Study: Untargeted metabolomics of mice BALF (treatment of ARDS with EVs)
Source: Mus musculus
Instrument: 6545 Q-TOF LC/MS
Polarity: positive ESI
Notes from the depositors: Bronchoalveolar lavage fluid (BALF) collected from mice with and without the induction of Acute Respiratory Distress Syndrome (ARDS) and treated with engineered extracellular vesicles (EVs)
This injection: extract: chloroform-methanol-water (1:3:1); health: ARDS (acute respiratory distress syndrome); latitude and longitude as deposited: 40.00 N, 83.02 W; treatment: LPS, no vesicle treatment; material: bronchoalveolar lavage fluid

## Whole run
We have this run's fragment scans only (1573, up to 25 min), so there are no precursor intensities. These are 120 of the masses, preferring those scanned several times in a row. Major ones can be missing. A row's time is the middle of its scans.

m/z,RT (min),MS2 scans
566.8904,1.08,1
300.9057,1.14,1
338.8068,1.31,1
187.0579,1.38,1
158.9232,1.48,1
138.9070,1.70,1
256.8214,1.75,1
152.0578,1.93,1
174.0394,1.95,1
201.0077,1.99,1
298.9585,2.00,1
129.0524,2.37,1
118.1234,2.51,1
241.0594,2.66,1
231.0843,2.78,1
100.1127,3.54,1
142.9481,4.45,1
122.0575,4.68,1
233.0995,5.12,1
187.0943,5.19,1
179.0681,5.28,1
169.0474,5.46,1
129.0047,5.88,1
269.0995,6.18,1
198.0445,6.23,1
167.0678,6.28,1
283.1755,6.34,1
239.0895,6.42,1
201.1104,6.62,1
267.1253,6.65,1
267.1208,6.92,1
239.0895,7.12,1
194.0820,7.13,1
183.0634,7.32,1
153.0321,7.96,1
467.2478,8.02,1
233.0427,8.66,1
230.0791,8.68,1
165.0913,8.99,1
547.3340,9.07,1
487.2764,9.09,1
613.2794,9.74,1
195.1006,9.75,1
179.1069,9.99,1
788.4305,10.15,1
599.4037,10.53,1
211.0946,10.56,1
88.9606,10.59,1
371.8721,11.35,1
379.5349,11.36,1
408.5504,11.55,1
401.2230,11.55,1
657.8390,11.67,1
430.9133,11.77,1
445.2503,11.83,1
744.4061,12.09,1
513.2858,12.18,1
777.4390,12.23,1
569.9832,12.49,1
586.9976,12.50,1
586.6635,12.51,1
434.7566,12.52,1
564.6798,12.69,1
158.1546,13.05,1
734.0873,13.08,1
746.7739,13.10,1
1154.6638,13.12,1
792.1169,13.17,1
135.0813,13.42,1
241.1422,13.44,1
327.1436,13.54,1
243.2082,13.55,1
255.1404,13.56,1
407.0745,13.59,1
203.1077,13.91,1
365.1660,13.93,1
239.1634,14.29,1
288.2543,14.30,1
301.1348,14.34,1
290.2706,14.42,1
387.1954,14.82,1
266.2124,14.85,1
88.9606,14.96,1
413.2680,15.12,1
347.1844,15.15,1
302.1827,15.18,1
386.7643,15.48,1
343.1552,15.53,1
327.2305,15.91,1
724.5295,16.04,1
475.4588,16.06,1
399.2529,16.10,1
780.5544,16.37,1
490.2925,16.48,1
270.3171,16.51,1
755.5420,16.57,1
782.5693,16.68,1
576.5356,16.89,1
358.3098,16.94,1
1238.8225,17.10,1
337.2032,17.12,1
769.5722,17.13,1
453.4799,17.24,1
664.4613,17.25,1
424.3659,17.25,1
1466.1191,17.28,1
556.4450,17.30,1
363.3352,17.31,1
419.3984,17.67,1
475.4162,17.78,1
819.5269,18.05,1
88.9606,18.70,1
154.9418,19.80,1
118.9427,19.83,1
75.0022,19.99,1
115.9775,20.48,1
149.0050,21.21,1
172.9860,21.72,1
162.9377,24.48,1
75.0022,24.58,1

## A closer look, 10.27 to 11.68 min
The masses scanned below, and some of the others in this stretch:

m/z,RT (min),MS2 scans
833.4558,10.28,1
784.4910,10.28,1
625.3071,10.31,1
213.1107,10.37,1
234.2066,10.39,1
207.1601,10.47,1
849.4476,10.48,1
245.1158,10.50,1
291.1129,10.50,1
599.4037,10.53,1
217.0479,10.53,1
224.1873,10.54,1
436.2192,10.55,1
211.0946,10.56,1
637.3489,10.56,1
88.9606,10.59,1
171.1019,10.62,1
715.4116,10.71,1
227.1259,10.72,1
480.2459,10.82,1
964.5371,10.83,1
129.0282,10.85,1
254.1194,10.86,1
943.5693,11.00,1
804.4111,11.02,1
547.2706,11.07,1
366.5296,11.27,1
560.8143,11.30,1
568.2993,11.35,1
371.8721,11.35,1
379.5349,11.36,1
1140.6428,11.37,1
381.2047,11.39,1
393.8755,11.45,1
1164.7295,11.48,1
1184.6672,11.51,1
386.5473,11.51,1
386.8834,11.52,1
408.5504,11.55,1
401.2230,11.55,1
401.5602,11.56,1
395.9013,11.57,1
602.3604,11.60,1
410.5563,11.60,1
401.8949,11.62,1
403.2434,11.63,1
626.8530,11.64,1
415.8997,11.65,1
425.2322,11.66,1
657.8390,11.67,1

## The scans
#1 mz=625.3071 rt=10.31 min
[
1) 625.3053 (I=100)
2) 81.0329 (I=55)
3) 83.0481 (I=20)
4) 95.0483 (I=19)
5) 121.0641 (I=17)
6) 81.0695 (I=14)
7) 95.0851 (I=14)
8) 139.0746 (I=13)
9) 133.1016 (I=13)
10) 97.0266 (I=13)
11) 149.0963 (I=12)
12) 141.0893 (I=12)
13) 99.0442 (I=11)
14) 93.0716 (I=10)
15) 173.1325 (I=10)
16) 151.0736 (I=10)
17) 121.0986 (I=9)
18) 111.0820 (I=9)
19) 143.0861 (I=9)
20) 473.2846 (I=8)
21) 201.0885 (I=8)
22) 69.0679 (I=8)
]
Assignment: No annotation.

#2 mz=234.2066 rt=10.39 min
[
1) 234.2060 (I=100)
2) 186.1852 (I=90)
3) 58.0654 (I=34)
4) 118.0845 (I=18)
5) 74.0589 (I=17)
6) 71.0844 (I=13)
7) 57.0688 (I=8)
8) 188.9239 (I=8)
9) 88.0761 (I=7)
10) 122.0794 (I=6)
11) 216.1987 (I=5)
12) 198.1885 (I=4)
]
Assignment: Tentatively N,N-bis(2-hydroxyethyl)octan-1-amine oxide, CCCCCCCC[N+]([O-])(CCO)CCO (C12H27NO3, [M+H]+). (p = 0.51). Class: Organonitrogen compounds.
Fragment ions:
  234.2060 precursor
  186.1852 C11H24NO+
  88.0761 C4H10NO+
  74.0589 C3H8NO+
  71.0844 C5H11+
  58.0654 C3H8N+
  57.0688 C4H9+
Ranked candidates for C12H27NO3 [M+H]+:
  N,N-bis(2-hydroxyethyl)octan-1-amine oxide, CCCCCCCC[N+]([O-])(CCO)CCO: 0.51
  CCCCC(CC)C[N+]([O-])(CCO)CCO (in silico): 0.03
  not listed: 0.46

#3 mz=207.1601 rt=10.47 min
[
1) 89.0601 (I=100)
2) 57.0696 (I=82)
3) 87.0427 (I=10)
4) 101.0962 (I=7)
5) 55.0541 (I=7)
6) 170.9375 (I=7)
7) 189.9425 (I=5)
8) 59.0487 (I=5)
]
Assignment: Likely Triethylene glycol monobutyl ether, CCCCOCCOCCOCCO (C10H22O4, [M+H]+). (p = 0.89).
Fragment ions:
  101.0962 C6H13O+
  89.0601 C4H9O2+
  59.0487 C3H7O+
  57.0696 C4H9+
  55.0541 C4H7+
Ranked candidates for C10H22O4 [M+H]+:
  Triethylene glycol monobutyl ether, CCCCOCCOCCOCCO: 0.89
  not listed: 0.11

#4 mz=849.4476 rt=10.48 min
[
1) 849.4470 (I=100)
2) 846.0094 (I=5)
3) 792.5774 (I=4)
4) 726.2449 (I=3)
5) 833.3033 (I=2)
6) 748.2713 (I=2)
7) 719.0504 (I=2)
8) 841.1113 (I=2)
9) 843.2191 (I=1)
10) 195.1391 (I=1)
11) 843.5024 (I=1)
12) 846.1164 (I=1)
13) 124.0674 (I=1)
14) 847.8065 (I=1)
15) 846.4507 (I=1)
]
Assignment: Tentative composition C36H74KO19+. This ion alone may not settle the call.

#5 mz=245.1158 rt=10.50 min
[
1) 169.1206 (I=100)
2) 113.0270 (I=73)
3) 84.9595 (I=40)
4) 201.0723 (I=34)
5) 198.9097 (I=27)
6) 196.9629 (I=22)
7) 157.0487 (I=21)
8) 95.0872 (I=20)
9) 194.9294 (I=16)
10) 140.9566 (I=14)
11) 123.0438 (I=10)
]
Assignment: Appears at about the same time as scan 3, and together they fit one molecule, C10H22O4, as [M+H]+ there and [M+K]+ here. So this ion is probably C10H22KO4+.

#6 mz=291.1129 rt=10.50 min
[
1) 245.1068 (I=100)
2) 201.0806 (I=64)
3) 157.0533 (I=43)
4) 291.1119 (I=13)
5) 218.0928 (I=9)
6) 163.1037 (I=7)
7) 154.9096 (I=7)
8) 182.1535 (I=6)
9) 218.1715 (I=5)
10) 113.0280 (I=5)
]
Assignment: Tentative formulas, best first: C10H19N4O4S+ 0.23. Mass differences fit CH2O2 to 245.1068.

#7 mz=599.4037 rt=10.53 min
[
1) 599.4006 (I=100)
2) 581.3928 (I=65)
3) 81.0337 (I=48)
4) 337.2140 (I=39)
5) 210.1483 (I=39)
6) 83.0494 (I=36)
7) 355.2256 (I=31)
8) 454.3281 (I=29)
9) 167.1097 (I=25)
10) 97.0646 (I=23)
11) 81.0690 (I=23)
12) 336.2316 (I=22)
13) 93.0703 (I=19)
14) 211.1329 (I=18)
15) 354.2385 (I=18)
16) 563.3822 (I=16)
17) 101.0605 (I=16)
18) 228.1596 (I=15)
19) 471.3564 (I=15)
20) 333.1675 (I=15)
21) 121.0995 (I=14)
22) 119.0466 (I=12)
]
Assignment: Ion C30H55N4O8+, likely [M+H]+ of C30H54N4O8; structure open. A better scan would help confirm this. (p = 0.89).
Fragment ions:
  599.4006 precursor
  581.3928 C30H53N4O7+
  563.3822 C30H51N4O6+
  454.3281 C24H44N3O5+
  355.2256 C18H31N2O5+
  354.2385 C18H32N3O4+
  337.2140 C18H29N2O4+
  333.1675 C14H25N2O7+
  228.1596 C12H22NO3+
  211.1329 C12H19O3+
  210.1483 C12H20NO2+
  119.0466 C3H7N2O3+
  101.0605 C5H9O2+
  97.0646 C6H9O+
  93.0703 C7H9+
  83.0494 C5H7O+
  81.0690 C6H9+
  81.0337 C5H5O+
Ranked candidates for C30H54N4O8 [M+H]+:
  O=C(O)CCCCC(=O)NCCCCCCNC(=O)CCCCC(=O)NCCCCCCNC(=O)CCCCC(=O)O (in silico): 0.10
  O=C(O)CCCCCNC(=O)CCCCCNC(=O)CCCCCNC(=O)CCCCCNC(=O)CCCCC(=O)O: 0.04
  not listed: 0.86

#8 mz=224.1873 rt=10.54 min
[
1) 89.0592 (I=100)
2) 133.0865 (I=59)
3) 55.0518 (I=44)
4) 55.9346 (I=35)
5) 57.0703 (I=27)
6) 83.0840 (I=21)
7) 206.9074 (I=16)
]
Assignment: Comes out with scan 3, and together they fit one molecule, C10H22O4, as [M+H]+ there and [M+NH4]+ here. Best structure, with high confidence: Triethylene glycol monobutyl ether, CCCCOCCOCCOCCO (C10H22O4, [M+NH4]+). Some main peaks are unassigned, so the spectrum may be mixed.

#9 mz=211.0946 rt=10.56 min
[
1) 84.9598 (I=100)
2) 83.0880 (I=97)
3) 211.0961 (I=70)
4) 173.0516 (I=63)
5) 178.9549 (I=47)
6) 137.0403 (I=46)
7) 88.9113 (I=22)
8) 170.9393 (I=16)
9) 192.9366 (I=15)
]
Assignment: Ion formula C9H16NaO4+; adduct and structure open. This ion alone may not settle the call. Some main peaks are unassigned, so the spectrum may be mixed.

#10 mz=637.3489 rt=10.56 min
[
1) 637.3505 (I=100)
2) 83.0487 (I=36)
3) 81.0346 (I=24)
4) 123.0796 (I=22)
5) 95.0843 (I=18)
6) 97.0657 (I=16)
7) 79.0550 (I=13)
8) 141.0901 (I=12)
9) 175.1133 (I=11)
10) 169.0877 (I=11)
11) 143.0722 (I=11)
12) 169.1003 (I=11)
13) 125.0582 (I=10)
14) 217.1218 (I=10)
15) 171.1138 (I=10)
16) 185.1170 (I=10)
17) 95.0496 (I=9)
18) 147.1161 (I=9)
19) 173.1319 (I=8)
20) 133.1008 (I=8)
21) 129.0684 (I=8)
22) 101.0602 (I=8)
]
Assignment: Unassigned.

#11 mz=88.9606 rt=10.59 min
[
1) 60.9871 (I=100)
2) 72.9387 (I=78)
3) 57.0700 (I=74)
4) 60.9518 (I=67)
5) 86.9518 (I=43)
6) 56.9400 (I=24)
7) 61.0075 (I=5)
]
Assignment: Reads as inorganic or metal-containing ion. A better scan would help confirm this. (p = 0.70)

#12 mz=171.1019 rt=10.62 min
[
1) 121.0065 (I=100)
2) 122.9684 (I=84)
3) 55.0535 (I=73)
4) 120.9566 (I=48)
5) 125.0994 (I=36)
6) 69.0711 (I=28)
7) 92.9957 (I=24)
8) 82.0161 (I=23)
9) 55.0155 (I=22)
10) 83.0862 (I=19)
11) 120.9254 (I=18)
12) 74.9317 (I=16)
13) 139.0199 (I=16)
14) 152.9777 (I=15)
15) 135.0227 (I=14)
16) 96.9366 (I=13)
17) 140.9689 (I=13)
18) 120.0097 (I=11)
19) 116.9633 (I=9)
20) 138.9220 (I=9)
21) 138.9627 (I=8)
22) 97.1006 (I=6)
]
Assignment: Ion C9H15O3+, likely [M+H]+ of C9H14O3; structure open. Some main peaks are unassigned, so the spectrum may be mixed.

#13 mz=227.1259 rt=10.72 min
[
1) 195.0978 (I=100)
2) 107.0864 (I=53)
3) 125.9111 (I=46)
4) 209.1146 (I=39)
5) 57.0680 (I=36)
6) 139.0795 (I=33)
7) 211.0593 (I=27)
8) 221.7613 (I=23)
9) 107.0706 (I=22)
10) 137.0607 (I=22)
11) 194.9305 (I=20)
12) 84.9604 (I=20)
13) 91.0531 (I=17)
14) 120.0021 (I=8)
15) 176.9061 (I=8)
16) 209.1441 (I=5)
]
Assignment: Tentative composition C10H20NaO4+.

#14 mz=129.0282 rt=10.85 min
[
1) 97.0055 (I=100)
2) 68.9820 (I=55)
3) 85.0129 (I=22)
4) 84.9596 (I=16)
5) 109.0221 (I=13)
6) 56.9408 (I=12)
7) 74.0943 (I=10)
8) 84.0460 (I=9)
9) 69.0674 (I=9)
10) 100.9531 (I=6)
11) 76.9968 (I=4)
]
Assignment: Reads as inorganic or metal-containing ion. A better scan would help confirm this. (p = 0.67)

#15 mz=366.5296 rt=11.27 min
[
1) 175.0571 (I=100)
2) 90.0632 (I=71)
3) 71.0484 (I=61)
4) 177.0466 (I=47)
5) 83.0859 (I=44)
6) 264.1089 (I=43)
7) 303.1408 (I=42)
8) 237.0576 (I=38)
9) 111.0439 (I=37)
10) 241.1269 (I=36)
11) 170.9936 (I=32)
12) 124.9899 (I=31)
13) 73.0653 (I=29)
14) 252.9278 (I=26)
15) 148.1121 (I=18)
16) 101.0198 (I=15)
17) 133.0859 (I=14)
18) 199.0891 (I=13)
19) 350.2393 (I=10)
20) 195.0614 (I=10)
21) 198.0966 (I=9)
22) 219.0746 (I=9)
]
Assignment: No annotation.

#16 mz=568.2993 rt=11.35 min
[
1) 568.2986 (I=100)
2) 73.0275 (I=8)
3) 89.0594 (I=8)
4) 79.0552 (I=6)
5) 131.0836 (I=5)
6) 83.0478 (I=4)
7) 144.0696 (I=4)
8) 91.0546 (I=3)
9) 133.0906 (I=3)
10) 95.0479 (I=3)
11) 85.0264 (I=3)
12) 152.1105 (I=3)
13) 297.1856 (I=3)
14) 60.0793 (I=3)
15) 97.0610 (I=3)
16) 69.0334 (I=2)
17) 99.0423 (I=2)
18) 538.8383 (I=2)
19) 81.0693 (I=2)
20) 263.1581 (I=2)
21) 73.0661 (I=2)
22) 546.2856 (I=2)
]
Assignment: No annotation.

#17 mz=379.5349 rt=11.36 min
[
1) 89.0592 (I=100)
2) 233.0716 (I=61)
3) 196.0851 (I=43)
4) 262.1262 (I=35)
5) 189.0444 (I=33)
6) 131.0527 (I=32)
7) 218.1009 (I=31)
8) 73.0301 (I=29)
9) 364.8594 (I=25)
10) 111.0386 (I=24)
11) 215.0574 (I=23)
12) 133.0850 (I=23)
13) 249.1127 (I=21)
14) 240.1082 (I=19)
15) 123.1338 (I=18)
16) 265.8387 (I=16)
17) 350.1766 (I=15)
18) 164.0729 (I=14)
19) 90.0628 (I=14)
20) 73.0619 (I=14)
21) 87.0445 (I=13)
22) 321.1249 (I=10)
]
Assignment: No confident match or formula.

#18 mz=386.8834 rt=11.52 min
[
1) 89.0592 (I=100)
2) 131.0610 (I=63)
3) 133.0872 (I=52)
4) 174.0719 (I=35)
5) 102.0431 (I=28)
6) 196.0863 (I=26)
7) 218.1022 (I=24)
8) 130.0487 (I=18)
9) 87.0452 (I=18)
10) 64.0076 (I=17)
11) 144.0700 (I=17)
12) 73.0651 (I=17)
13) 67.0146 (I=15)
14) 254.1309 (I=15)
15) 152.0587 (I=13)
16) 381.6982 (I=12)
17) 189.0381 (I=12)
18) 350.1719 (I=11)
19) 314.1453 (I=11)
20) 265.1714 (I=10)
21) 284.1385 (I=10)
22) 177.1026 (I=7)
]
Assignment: No annotation.

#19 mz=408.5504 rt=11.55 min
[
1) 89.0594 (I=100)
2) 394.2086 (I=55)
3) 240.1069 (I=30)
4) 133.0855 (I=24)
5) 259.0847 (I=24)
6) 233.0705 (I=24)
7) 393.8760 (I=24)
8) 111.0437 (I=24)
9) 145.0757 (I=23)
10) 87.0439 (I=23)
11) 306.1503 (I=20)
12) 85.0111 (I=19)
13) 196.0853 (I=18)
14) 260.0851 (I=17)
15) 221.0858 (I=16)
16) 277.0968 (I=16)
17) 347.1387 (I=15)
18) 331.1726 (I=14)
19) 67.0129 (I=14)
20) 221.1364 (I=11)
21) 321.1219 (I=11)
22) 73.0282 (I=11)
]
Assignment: No annotation.

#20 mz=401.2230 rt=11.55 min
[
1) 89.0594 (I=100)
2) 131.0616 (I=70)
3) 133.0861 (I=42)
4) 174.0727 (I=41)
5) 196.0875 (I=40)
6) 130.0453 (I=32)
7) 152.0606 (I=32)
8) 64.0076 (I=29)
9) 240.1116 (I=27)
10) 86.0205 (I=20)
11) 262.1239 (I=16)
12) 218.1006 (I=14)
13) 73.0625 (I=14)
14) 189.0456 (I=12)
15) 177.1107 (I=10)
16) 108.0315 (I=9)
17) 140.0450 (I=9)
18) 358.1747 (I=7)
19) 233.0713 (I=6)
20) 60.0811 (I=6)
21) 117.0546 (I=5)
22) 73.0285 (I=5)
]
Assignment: No confident match or formula.

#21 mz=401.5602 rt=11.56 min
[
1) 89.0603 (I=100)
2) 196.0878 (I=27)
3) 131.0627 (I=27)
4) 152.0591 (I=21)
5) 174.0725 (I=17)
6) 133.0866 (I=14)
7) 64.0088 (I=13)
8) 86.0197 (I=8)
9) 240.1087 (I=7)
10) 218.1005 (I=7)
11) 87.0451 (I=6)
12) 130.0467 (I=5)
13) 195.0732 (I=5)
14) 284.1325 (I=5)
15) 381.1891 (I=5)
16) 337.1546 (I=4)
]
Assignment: Not annotated.

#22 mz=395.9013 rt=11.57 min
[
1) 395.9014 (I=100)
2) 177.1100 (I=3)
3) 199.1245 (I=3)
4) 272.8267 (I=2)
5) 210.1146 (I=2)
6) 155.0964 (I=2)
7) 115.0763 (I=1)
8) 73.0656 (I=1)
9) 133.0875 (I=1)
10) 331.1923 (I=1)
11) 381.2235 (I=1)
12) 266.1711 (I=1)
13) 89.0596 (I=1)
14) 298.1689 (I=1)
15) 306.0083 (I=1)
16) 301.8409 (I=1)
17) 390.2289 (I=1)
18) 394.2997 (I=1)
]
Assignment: Unassigned.

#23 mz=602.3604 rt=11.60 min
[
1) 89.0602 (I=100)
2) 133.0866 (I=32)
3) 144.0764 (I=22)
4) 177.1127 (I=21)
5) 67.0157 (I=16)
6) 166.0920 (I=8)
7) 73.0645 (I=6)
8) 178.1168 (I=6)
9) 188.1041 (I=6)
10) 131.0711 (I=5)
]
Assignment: No annotation.

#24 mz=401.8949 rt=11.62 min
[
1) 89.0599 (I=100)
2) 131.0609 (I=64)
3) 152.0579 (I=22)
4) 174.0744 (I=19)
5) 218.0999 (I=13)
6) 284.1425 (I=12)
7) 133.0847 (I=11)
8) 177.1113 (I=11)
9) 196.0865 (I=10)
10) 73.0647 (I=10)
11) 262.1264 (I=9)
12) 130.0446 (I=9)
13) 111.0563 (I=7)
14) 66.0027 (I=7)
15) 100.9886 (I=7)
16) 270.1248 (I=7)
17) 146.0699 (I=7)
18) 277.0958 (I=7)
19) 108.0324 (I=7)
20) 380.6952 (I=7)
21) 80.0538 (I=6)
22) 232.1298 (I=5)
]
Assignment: No annotation.

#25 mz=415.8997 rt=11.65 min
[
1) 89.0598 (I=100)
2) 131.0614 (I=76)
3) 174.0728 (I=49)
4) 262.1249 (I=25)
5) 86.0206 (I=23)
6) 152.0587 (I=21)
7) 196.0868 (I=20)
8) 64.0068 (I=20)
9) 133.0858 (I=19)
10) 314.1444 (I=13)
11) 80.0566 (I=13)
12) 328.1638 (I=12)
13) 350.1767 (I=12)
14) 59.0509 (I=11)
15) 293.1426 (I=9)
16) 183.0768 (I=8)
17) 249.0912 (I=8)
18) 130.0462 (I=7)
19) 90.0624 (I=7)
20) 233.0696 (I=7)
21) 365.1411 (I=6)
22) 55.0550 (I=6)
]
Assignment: No annotation.

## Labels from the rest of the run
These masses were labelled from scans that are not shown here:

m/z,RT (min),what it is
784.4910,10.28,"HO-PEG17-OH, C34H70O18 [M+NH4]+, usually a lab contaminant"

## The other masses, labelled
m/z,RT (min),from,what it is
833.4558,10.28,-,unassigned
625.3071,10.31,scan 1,unassigned
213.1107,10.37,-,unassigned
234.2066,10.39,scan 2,"tentatively N,N-bis(2-hydroxyethyl)octan-1-amine oxide, C12H27NO3 [M+H]+, usually a lab contaminant"
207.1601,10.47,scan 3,"likely Triethylene glycol monobutyl ether, C10H22O4 [M+H]+, usually a lab contaminant"
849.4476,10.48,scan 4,tentatively C36H74KO19+
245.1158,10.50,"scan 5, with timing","probably [M+K]+ of the molecule that gives 207.1601 (likely Triethylene glycol monobutyl ether), usually a lab contaminant"
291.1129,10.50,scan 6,unassigned
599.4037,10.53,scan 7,probably C30H54N4O8 [M+H]+
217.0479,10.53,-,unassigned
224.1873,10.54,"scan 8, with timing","probably [M+NH4]+ of the molecule that gives 207.1601 (likely Triethylene glycol monobutyl ether), usually a lab contaminant"
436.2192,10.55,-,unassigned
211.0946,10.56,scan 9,probably C9H16NaO4+ (the spectrum may be mixed)
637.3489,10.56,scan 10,unassigned
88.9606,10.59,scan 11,probably an inorganic or metal-containing ion
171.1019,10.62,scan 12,probably C9H14O3 [M+H]+ (the spectrum may be mixed)
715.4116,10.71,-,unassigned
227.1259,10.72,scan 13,tentatively C10H20NaO4+
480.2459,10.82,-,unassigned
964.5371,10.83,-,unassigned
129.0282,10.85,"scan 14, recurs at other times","probably an inorganic or metal-containing ion (perhaps background, or a peak's tail)"
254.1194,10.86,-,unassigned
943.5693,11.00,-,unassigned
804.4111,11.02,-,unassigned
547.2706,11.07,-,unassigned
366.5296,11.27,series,"likely an ethoxylated polymer, one of a series 44.026 Da apart in neutral mass"
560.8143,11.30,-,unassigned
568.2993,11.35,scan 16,unassigned
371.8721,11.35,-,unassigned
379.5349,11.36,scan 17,unassigned
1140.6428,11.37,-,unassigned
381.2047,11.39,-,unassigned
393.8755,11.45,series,"likely an ethoxylated polymer, one of a series 44.026 Da apart in neutral mass"
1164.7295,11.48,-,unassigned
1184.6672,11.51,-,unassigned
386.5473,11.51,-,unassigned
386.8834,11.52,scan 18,unassigned
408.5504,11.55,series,"likely an ethoxylated polymer, one of a series 44.026 Da apart in neutral mass"
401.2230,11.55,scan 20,unassigned
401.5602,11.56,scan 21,unassigned
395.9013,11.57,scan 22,unassigned
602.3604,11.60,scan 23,unassigned
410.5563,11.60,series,"likely an ethoxylated polymer, one of a series 44.026 Da apart in neutral mass"
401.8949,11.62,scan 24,unassigned
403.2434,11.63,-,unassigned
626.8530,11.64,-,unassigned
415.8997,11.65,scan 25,unassigned
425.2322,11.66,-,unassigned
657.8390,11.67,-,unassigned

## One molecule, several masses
- At 10.47 min, 3 masses probably come from one molecule, likely Triethylene glycol monobutyl ether (C10H22O4), usually a lab contaminant: 207.1601 [M+H]+, 224.1873 [M+NH4]+ and 245.1158 [M+K]+.